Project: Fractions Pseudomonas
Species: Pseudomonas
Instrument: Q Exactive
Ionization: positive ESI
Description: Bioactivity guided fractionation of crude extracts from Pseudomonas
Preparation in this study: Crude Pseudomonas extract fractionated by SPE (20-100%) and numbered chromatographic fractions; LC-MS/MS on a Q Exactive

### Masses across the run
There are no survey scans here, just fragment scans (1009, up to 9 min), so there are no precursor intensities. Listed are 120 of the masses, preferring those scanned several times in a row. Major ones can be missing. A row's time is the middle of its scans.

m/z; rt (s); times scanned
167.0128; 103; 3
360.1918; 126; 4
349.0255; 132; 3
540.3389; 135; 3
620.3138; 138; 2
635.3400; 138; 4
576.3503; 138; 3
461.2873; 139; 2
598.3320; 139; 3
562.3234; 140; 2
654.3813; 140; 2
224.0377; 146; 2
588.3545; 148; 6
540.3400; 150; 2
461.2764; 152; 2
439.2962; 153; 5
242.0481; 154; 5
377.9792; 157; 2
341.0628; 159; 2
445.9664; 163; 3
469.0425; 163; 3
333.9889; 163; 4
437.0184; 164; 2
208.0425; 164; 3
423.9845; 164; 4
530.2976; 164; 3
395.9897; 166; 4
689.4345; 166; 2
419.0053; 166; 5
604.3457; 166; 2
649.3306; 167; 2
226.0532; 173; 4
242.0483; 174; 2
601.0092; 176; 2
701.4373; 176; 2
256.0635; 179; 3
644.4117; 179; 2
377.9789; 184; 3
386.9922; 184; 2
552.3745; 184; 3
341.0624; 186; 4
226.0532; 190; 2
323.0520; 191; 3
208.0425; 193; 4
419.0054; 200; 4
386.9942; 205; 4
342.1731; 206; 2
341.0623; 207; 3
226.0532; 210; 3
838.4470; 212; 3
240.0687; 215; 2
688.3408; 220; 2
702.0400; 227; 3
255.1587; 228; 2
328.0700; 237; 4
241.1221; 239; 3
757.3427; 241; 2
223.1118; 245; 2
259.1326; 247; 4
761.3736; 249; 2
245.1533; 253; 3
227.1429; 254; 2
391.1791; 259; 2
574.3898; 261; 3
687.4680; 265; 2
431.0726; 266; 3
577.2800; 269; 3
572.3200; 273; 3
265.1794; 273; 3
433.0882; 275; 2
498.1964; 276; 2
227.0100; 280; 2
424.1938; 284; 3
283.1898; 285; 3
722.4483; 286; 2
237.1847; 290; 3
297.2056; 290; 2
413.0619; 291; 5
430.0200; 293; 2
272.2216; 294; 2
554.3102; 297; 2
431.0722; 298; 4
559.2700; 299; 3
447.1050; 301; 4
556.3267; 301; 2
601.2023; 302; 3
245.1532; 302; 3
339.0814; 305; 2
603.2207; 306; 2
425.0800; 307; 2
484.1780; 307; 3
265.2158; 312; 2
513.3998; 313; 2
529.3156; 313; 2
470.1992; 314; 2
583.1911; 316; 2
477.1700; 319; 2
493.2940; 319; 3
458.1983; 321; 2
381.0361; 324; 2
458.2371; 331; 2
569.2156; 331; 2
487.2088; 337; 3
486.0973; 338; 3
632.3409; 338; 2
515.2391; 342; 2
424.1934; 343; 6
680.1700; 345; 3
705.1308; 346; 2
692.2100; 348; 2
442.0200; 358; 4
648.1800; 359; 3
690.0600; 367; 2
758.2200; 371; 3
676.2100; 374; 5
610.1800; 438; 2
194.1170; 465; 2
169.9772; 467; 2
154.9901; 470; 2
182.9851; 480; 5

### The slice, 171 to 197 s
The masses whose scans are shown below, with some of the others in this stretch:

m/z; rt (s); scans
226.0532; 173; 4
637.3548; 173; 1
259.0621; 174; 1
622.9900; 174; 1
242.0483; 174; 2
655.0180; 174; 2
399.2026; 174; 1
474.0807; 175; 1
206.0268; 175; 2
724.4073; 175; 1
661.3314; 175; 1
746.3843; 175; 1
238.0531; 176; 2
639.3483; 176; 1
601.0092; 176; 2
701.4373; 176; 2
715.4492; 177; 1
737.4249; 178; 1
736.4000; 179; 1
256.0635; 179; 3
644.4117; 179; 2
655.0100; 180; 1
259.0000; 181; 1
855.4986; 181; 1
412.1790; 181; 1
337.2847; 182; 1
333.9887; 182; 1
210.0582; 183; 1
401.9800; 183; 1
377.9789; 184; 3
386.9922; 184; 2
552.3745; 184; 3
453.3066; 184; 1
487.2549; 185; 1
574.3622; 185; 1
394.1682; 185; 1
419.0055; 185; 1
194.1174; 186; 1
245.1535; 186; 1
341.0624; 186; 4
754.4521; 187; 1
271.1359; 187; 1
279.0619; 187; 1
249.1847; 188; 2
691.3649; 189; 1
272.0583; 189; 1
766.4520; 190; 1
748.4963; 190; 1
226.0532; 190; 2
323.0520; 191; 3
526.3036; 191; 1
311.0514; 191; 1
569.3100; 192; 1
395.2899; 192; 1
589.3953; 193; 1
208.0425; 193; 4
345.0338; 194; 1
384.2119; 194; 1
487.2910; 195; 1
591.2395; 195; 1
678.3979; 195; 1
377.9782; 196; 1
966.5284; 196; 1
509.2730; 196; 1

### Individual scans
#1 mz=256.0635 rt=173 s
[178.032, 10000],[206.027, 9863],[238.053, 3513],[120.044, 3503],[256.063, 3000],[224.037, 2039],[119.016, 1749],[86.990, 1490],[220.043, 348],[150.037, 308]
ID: Fragments: 238.053 C11H12NO3S+, 206.027 C10H8NO2S+, 178.032 C9H8NOS+. C11H14NO4S+; most likely C11H13NO4S as [M+H]+. No structure assigned. (p = 0.98)

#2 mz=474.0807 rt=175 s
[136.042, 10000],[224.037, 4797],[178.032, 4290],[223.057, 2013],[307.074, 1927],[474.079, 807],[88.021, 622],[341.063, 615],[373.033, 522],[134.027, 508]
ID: C18H24N3O6S3+; most likely C18H23N3O6S3 as [M+H]+. No structure assigned. (p = 0.98) Class: Carboxylic acids and derivatives.

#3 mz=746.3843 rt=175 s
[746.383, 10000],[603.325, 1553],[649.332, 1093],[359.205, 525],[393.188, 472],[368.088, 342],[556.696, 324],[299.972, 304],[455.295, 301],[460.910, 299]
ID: C37H53N7NaO8+; most likely C37H53N7O8 as [M+Na]+. No structure assigned. Another ion of the same compound would help confirm this. (p = 0.92)

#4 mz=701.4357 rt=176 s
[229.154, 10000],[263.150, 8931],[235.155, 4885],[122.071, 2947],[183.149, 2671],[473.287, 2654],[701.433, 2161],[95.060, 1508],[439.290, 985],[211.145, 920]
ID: Ion formula probably C35H57N8O7+. This scan alone may not settle the call. (p = 0.72)

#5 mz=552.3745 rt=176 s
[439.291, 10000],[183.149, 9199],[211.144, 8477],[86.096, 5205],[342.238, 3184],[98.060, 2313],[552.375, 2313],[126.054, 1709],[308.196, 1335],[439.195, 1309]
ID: Fragments: 439.291 C22H39N4O5+, 211.144 C11H19N2O2+, 183.149 C10H19N2O+, 86.096 C5H12N+. C28H50N5O6+; most likely C28H49N5O6 as [M+H]+. No structure assigned. (p = 0.94) Class: Polypeptides.

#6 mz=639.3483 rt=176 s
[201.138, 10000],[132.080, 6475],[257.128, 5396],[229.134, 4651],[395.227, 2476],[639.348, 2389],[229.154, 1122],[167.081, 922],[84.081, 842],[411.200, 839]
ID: Fragment formulas: 257.128 C15H17N2O2+, 201.138 C13H17N2+, 132.080 C9H10N+. C33H47N6O7+; most likely C33H46N6O7 as [M+H]+. No structure assigned. (p = 0.96)

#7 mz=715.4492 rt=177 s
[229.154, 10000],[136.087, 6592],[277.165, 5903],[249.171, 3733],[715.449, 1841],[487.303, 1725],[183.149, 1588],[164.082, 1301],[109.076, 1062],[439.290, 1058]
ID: By mass alone: 136.087 C7H10N3+, 109.076 C6H9N2+.

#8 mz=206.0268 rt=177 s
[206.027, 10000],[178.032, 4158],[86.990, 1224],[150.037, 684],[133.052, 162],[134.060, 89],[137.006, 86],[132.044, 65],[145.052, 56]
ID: Assigned product ions: 178.032 C9H8NOS+, 150.037 C8H8NS+, 86.990 C3H3OS+. Composition C10H8NO2S+; not identified further. Possibly formed in the source. (p = 0.99)

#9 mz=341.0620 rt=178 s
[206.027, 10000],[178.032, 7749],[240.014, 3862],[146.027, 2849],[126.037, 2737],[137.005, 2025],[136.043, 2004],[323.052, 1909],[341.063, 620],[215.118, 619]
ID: Assigned ions: 240.014 C10H10NO2S2+, 206.027 C10H8NO2S+, 178.032 C9H8NOS+, 146.027 C5H8NO2S+. C14H17N2O4S2+; most likely C14H16N2O4S2 as [M+H]+. No structure assigned. (p = 0.95) Class: Carboxylic acids and derivatives.

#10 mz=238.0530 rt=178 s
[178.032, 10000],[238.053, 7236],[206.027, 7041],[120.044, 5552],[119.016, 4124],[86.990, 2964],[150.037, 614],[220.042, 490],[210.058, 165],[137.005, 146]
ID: Elutes with scan 1, and together they fit one molecule, C11H13NO4S, as [M+H]+ there and [M+H-H2O]+ here. So this ion is probably C11H12NO3S+.

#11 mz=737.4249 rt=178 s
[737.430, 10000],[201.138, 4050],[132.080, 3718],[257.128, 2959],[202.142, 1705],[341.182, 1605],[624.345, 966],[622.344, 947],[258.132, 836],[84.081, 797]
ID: By mass alone: 132.080 C9H10N+, 84.081 C5H10N+. Commonly read as 84.081 (lysine or pipecolate immonium), though other structures fit.

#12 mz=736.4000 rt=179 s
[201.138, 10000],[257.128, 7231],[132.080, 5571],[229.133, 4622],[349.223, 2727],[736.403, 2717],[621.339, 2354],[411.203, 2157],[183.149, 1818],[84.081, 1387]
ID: Fragment formulas: 257.128 C15H17N2O2+, 229.133 C14H17N2O+, 201.138 C13H17N2+, 132.080 C9H10N+. Ion formula probably C38H54N7O8+. (p = 0.58)

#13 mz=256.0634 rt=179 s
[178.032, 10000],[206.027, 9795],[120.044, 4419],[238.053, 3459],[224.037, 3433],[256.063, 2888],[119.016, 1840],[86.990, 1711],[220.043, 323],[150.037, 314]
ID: Fragments: 206.027 C10H8NO2S+, 178.032 C9H8NOS+. C11H14NO4S+; most likely C11H13NO4S as [M+H]+. No structure assigned. (p = 0.98)

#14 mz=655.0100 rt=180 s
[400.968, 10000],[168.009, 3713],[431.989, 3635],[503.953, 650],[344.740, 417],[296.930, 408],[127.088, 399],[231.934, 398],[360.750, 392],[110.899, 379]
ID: Reads as inorganic or metal-containing ion. (p = 0.65)

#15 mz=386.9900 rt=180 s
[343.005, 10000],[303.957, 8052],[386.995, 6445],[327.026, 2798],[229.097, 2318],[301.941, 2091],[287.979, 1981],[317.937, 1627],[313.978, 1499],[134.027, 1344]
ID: No confident match or formula.

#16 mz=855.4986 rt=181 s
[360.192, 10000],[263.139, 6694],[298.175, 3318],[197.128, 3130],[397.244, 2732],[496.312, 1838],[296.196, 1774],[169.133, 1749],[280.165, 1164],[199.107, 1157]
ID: Fragment formulas: 298.175 C14H24N3O4+, 263.139 C14H19N2O3+, 197.128 C10H17N2O2+. Tentatively CC(C)C(NC(=O)C(NC(=O)C1CCCN1C(=O)C(N)C(C)O)C(C)C)C(=O)NC(C(=O)N1CCCC1C(=O)N1CCCC1C(=O)NC(Cc1ccccc1)C(=O)O)C(C)C or a related isomer (C43H66N8O10, [M+H]+). (p = 0.64) Class: Polypeptides.

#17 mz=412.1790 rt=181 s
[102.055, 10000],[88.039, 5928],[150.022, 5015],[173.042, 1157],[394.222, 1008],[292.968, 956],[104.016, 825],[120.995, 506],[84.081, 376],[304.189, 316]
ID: Ion formula probably C20H30NO6S+. Another ion of the same compound would help confirm this. (p = 0.65)

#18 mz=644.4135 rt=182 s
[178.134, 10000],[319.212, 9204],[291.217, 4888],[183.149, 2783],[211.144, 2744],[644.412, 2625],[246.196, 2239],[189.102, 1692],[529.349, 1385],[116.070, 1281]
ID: By mass alone: 116.070 C5H10NO2+.

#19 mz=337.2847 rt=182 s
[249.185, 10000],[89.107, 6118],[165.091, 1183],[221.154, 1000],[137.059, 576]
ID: Assigned ions: 249.185 C16H25O2+, 221.154 C14H21O2+, 165.091 C10H13O2+, 137.059 C8H9O2+, 89.107 C4H13N2+. C20H37N2O2+; most likely C20H36N2O2 as [M+H]+. No structure assigned. (p = 0.99)

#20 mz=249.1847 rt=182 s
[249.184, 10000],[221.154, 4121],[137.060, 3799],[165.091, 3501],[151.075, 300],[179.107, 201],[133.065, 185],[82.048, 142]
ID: Peaks explained: 221.154 C14H21O2+, 179.107 C11H15O2+, 165.091 C10H13O2+, 151.075 C9H11O2+, 137.060 C8H9O2+, 133.065 C9H9O+. Composition C16H25O2+; not identified further. (p = 1.00)

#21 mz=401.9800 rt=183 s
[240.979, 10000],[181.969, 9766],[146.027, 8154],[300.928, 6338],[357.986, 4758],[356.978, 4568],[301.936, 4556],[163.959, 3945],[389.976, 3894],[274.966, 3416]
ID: Reads as inorganic or metal-containing ion. (p = 0.65)

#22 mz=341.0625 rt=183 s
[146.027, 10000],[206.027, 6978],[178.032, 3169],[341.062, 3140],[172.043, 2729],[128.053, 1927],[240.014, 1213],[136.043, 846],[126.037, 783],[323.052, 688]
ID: Peaks explained: 240.014 C10H10NO2S2+, 206.027 C10H8NO2S+, 178.032 C9H8NOS+, 172.043 C7H10NO2S+, 146.027 C5H8NO2S+, 128.053 C6H10NS+. C14H17N2O4S2+; most likely C14H16N2O4S2 as [M+H]+. No structure assigned. (p = 0.98)

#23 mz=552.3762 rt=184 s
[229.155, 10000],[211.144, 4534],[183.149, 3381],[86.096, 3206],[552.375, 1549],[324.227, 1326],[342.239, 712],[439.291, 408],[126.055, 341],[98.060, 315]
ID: Fragments: 342.239 C17H32N3O4+, 324.227 C17H30N3O3+, 229.155 C11H21N2O3+, 211.144 C11H19N2O2+, 183.149 C10H19N2O+, 86.096 C5H12N+. C28H50N5O6+; most likely C28H49N5O6 as [M+H]+. No structure assigned. (p = 1.00). Class: Carboxylic acids and derivatives.
Candidates for C28H49N5O6 [M+H]+, with the chance of each: CC(C)CC(N)C(=O)N1CCCC1C(=O)NC(CC(C)C)C(=O)N1CCCC1C(=O)NC(CC(C)C)C(=O)O, p=33%; CCC(C)C(N)C(=O)N1CCCC1C(=O)NC(C(=O)N1CCCC1C(=O)NC(C(=O)O)C(C)CC)C(C)CC (in silico), p=10%; none of these, p=57%

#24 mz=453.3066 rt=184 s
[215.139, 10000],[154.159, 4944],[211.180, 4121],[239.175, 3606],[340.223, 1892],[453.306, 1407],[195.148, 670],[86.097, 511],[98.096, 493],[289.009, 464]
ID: Assigned ions: 215.139 C10H19N2O3+, 211.180 C12H23N2O+, 154.159 C10H20N+. C23H41N4O5+; most likely C23H40N4O5 as [M+H]+. No structure assigned. (p = 0.73)

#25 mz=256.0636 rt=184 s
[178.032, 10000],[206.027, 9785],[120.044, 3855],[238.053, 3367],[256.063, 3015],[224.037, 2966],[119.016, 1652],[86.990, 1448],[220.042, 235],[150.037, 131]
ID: Peaks explained: 206.027 C10H8NO2S+, 178.032 C9H8NOS+. C11H14NO4S+; most likely C11H13NO4S as [M+H]+. No structure assigned. (p = 0.98)

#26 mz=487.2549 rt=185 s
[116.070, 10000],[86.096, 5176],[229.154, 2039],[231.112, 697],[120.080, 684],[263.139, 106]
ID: Ion formula probably C25H35N4O6+. (p = 0.66).
Candidates for C25H34N4O6 [M+H]+, with the chance of each: CC(C)CC(NC(=O)C(Cc1ccccc1)NC(=O)C1CCC(=O)N1)C(=O)N1CCCC1C(=O)O (in silico), p=14%; none of these, p=86%

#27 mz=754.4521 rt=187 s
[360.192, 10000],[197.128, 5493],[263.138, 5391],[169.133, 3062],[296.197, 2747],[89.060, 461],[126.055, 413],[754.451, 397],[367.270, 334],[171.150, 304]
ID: Assigned ions: 296.197 C15H26N3O3+, 263.138 C14H19N2O3+, 197.128 C10H17N2O2+, 169.133 C9H17N2O+, 126.055 C6H8NO2+. Composition C39H60N7O8+; not identified further. (p = 0.92)

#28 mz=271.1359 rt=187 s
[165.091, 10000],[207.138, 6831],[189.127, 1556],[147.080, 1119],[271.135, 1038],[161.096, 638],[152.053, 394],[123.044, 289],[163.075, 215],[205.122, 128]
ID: Ranked ion formulas (unconfirmed): C14H23O3S+, score 0.88. Under C14H23O3S+: assigned ions: 207.138 C13H19O2+, 189.127 C13H17O+, 165.091 C10H13O2+.

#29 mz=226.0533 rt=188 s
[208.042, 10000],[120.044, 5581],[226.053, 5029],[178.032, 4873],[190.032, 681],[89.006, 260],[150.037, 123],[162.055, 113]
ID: Assigned ions: 208.042 C10H10NO2S+, 190.032 C10H8NOS+, 178.032 C9H8NOS+, 120.044 C7H6NO+. C10H12NO3S+; most likely C10H11NO3S as [M+H]+. No structure assigned. (p = 0.96).
Candidates for C10H11NO3S [M+H]+, with the chance of each: OCC1N=C(c2ccccc2O)SC1O (in silico), p=5%; Oc1ccccc1C1=NC(C(O)O)CS1 (in silico), p=4%; OCC1(O)CSC(c2ccccc2O)=N1 (in silico), p=3%; none of these, p=88%

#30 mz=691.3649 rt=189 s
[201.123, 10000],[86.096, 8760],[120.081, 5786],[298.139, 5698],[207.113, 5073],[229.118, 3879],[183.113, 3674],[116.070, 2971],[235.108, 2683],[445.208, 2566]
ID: Assigned product ions: 298.139 C13H20N3O5+, 201.123 C9H17N2O3+, 120.081 C8H10N+, 86.096 C5H12N+. C33H51N6O10+; most likely C33H50N6O10 as [M+H]+. No structure assigned. (p = 0.98)

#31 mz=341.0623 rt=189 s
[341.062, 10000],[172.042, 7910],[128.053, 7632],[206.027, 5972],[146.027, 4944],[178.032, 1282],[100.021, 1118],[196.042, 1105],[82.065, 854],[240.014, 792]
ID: Fragments: 206.027 C10H8NO2S+, 172.042 C7H10NO2S+, 146.027 C5H8NO2S+, 128.053 C6H10NS+. C14H17N2O4S2+; most likely C14H16N2O4S2 as [M+H]+. No structure assigned. (p = 0.98)

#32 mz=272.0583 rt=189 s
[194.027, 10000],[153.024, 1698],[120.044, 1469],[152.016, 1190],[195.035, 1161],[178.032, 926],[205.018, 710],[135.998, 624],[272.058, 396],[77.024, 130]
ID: Fragments: 194.027 C9H8NO2S+, 178.032 C9H8NOS+, 152.016 C7H6NOS+, 120.044 C7H6NO+. Ion C11H14NO5S+; neutral C11H13NO5S, RDBE 6; structure open.

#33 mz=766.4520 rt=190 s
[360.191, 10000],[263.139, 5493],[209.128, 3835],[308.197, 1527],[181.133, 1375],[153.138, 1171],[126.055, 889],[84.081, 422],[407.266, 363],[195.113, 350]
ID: Assigned product ions: 308.197 C16H26N3O3+, 263.139 C14H19N2O3+, 209.128 C11H17N2O2+, 181.133 C10H17N2O+. C40H60N7O8+; most likely C40H59N7O8 as [M+H]+. No structure assigned. (p = 0.73)

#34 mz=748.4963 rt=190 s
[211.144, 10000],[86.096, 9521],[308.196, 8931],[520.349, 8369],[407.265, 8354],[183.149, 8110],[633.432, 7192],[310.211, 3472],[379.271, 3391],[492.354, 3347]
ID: Assigned ions: 520.349 C27H46N5O5+, 379.271 C20H35N4O3+, 308.196 C16H26N3O3+, 211.144 C11H19N2O2+, 183.149 C10H19N2O+, 86.096 C5H12N+. C38H66N7O8+; most likely C38H65N7O8 as [M+H]+. No structure assigned. (p = 0.99)

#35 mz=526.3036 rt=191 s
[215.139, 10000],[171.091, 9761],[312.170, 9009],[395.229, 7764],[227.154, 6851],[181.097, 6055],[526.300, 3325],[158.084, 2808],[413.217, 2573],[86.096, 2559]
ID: Peaks explained: 215.139 C10H19N2O3+, 171.091 C11H11N2+. Ion formula probably C28H40N5O5+. (p = 0.68)

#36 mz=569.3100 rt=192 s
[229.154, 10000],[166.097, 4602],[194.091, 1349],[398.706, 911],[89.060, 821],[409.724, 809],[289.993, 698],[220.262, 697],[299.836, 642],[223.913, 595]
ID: Ion formula probably C29H41N6O6+. This scan alone may not settle the call. (p = 0.76)

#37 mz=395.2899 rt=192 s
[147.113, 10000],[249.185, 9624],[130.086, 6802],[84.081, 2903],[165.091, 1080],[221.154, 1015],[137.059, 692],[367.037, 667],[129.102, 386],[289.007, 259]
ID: Peaks explained: 249.185 C16H25O2+, 147.113 C6H15N2O2+, 130.086 C6H12NO2+. C22H39N2O4+; most likely C22H38N2O4 as [M+H]+. No structure assigned. (p = 0.94)

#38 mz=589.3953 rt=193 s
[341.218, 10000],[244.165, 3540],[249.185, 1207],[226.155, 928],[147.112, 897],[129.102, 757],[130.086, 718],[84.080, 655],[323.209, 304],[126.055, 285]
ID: By mass alone: 147.112 C6H15N2O2+, 130.086 C6H12NO2+, 84.080 C5H10N+. Ranked ion formulas (unconfirmed): C32H53N4O6+, score 0.22.

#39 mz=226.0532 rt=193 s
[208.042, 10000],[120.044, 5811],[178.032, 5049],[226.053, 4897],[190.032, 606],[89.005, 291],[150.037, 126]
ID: Fragments: 208.042 C10H10NO2S+, 190.032 C10H8NOS+, 178.032 C9H8NOS+, 120.044 C7H6NO+. C10H12NO3S+; most likely C10H11NO3S as [M+H]+. No structure assigned. (p = 0.96).
Candidates for C10H11NO3S [M+H]+, with the chance of each: OCC1N=C(c2ccccc2O)SC1O (in silico), p=5%; Oc1ccccc1C1=NC(C(O)O)CS1 (in silico), p=4%; OCC1(O)CSC(c2ccccc2O)=N1 (in silico), p=3%; none of these, p=88%

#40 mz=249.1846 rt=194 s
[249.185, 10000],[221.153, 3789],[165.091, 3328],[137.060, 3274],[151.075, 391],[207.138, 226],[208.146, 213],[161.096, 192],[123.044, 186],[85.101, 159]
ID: Fragment formulas: 221.153 C14H21O2+, 207.138 C13H19O2+, 165.091 C10H13O2+, 161.096 C11H13O+, 151.075 C9H11O2+, 137.060 C8H9O2+. Composition C16H25O2+; not identified further. (p = 1.00)

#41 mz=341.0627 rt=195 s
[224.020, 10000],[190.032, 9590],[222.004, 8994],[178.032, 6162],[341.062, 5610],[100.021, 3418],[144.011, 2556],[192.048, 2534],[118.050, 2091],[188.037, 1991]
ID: Assigned product ions: 224.020 C10H10NOS2+, 222.004 C10H8NOS2+, 190.032 C10H8NOS+, 178.032 C9H8NOS+, 144.011 C5H6NO2S+, 100.021 C4H6NS+. C14H17N2O4S2+; most likely C14H16N2O4S2 as [M+H]+. No structure assigned. (p = 1.00) Class: Carboxylic acids and derivatives.

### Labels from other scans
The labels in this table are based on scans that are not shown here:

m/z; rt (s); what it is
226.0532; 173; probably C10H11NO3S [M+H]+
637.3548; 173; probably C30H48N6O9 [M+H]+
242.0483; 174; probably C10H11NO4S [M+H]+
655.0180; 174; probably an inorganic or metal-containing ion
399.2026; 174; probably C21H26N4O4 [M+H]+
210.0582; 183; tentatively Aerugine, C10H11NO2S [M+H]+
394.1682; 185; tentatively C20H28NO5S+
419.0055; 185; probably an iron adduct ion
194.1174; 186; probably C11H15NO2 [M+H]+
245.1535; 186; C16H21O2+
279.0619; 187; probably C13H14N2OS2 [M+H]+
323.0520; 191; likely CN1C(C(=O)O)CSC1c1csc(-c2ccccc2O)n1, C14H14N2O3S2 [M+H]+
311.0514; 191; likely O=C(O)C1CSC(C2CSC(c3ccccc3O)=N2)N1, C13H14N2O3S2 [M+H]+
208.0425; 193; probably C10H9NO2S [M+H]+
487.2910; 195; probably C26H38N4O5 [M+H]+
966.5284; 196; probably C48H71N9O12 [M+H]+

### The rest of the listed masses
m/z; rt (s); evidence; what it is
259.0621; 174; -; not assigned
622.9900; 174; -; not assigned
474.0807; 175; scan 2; probably C18H23N3O6S3 [M+H]+
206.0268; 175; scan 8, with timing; probably [M+H-2H2O]+ of the molecule that gives 242.0483 (C10H11NO4S)
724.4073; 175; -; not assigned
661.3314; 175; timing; probably [M+Na]+ of the molecule that gives 639.3483 (C33H46N6O7)
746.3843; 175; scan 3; probably C37H53N7O8 [M+Na]+
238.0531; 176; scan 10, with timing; probably [M+H-H2O]+ of the molecule that gives 256.0635 (C11H13NO4S)
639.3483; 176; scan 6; probably C33H46N6O7 [M+H]+
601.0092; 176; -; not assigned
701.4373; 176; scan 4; tentatively C35H57N8O7+
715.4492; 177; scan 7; not assigned
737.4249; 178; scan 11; not assigned
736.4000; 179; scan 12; tentatively C38H54N7O8+
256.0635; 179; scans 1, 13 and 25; probably C11H13NO4S [M+H]+
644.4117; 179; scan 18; not assigned
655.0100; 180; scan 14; probably an inorganic or metal-containing ion
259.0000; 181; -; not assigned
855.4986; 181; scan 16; tentatively CC(C)C(NC(=O)C(NC(=O)C1CCCN1C(=O)C(N)C(C)O)C(C)C)C(=O)NC(C(=O)N1CCCC1C(=O)N1CCCC1C(=O)NC(Cc1ccccc1)C(=O)O)C(C)C or an isomer, C43H66N8O10 [M+H]+
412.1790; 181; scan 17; tentatively C20H30NO6S+
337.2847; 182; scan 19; probably C20H36N2O2 [M+H]+
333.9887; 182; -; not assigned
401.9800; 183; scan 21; probably an inorganic or metal-containing ion
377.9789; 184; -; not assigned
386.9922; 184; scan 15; not assigned
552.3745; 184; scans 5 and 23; probably C28H49N5O6 [M+H]+
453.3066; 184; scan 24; probably C23H40N4O5 [M+H]+
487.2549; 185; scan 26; tentatively C25H35N4O6+
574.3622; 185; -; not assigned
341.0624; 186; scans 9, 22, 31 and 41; probably C14H16N2O4S2 [M+H]+
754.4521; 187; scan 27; C39H60N7O8+
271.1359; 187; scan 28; not assigned
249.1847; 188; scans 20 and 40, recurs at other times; C16H25O2+ (perhaps background, or a peak's tail)
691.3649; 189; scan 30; probably C33H50N6O10 [M+H]+
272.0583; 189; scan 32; C11H14NO5S+
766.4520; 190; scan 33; probably C40H59N7O8 [M+H]+
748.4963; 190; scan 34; probably C38H65N7O8 [M+H]+
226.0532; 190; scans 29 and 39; probably C10H11NO3S [M+H]+
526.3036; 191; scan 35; tentatively C28H40N5O5+
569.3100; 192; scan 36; tentatively C29H41N6O6+
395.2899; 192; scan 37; probably C22H38N2O4 [M+H]+
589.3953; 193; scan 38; not assigned
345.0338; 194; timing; probably [M+Na]+ of the molecule that gives 323.0520 (likely CN1C(C(=O)O)CSC1c1csc(-c2ccccc2O)n1)
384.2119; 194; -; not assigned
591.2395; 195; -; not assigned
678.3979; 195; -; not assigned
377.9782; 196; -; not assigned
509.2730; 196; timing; probably [M+Na]+ of the molecule that gives 487.2910 (C26H38N4O5)

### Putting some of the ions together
- At 174 s, 2 masses probably come from one molecule, C10H11NO4S: 242.0483 [M+H]+ and 206.0268 [M+H-2H2O]+.
- At 176 s, 2 masses probably come from one molecule, C33H46N6O7: 639.3483 [M+H]+ and 661.3314 [M+Na]+.
- At 179 s, 2 masses probably come from one molecule, C11H13NO4S: 256.0635 [M+H]+ and 238.0531 [M+H-H2O]+.
- At 191 s, 2 masses probably come from one molecule, likely CN1C(C(=O)O)CSC1c1csc(-c2ccccc2O)n1 (C14H14N2O3S2): 323.0520 [M+H]+ and 345.0338 [M+Na]+.
- At 195 s, 2 masses probably come from one molecule, C26H38N4O5: 487.2910 [M+H]+ and 509.2730 [M+Na]+.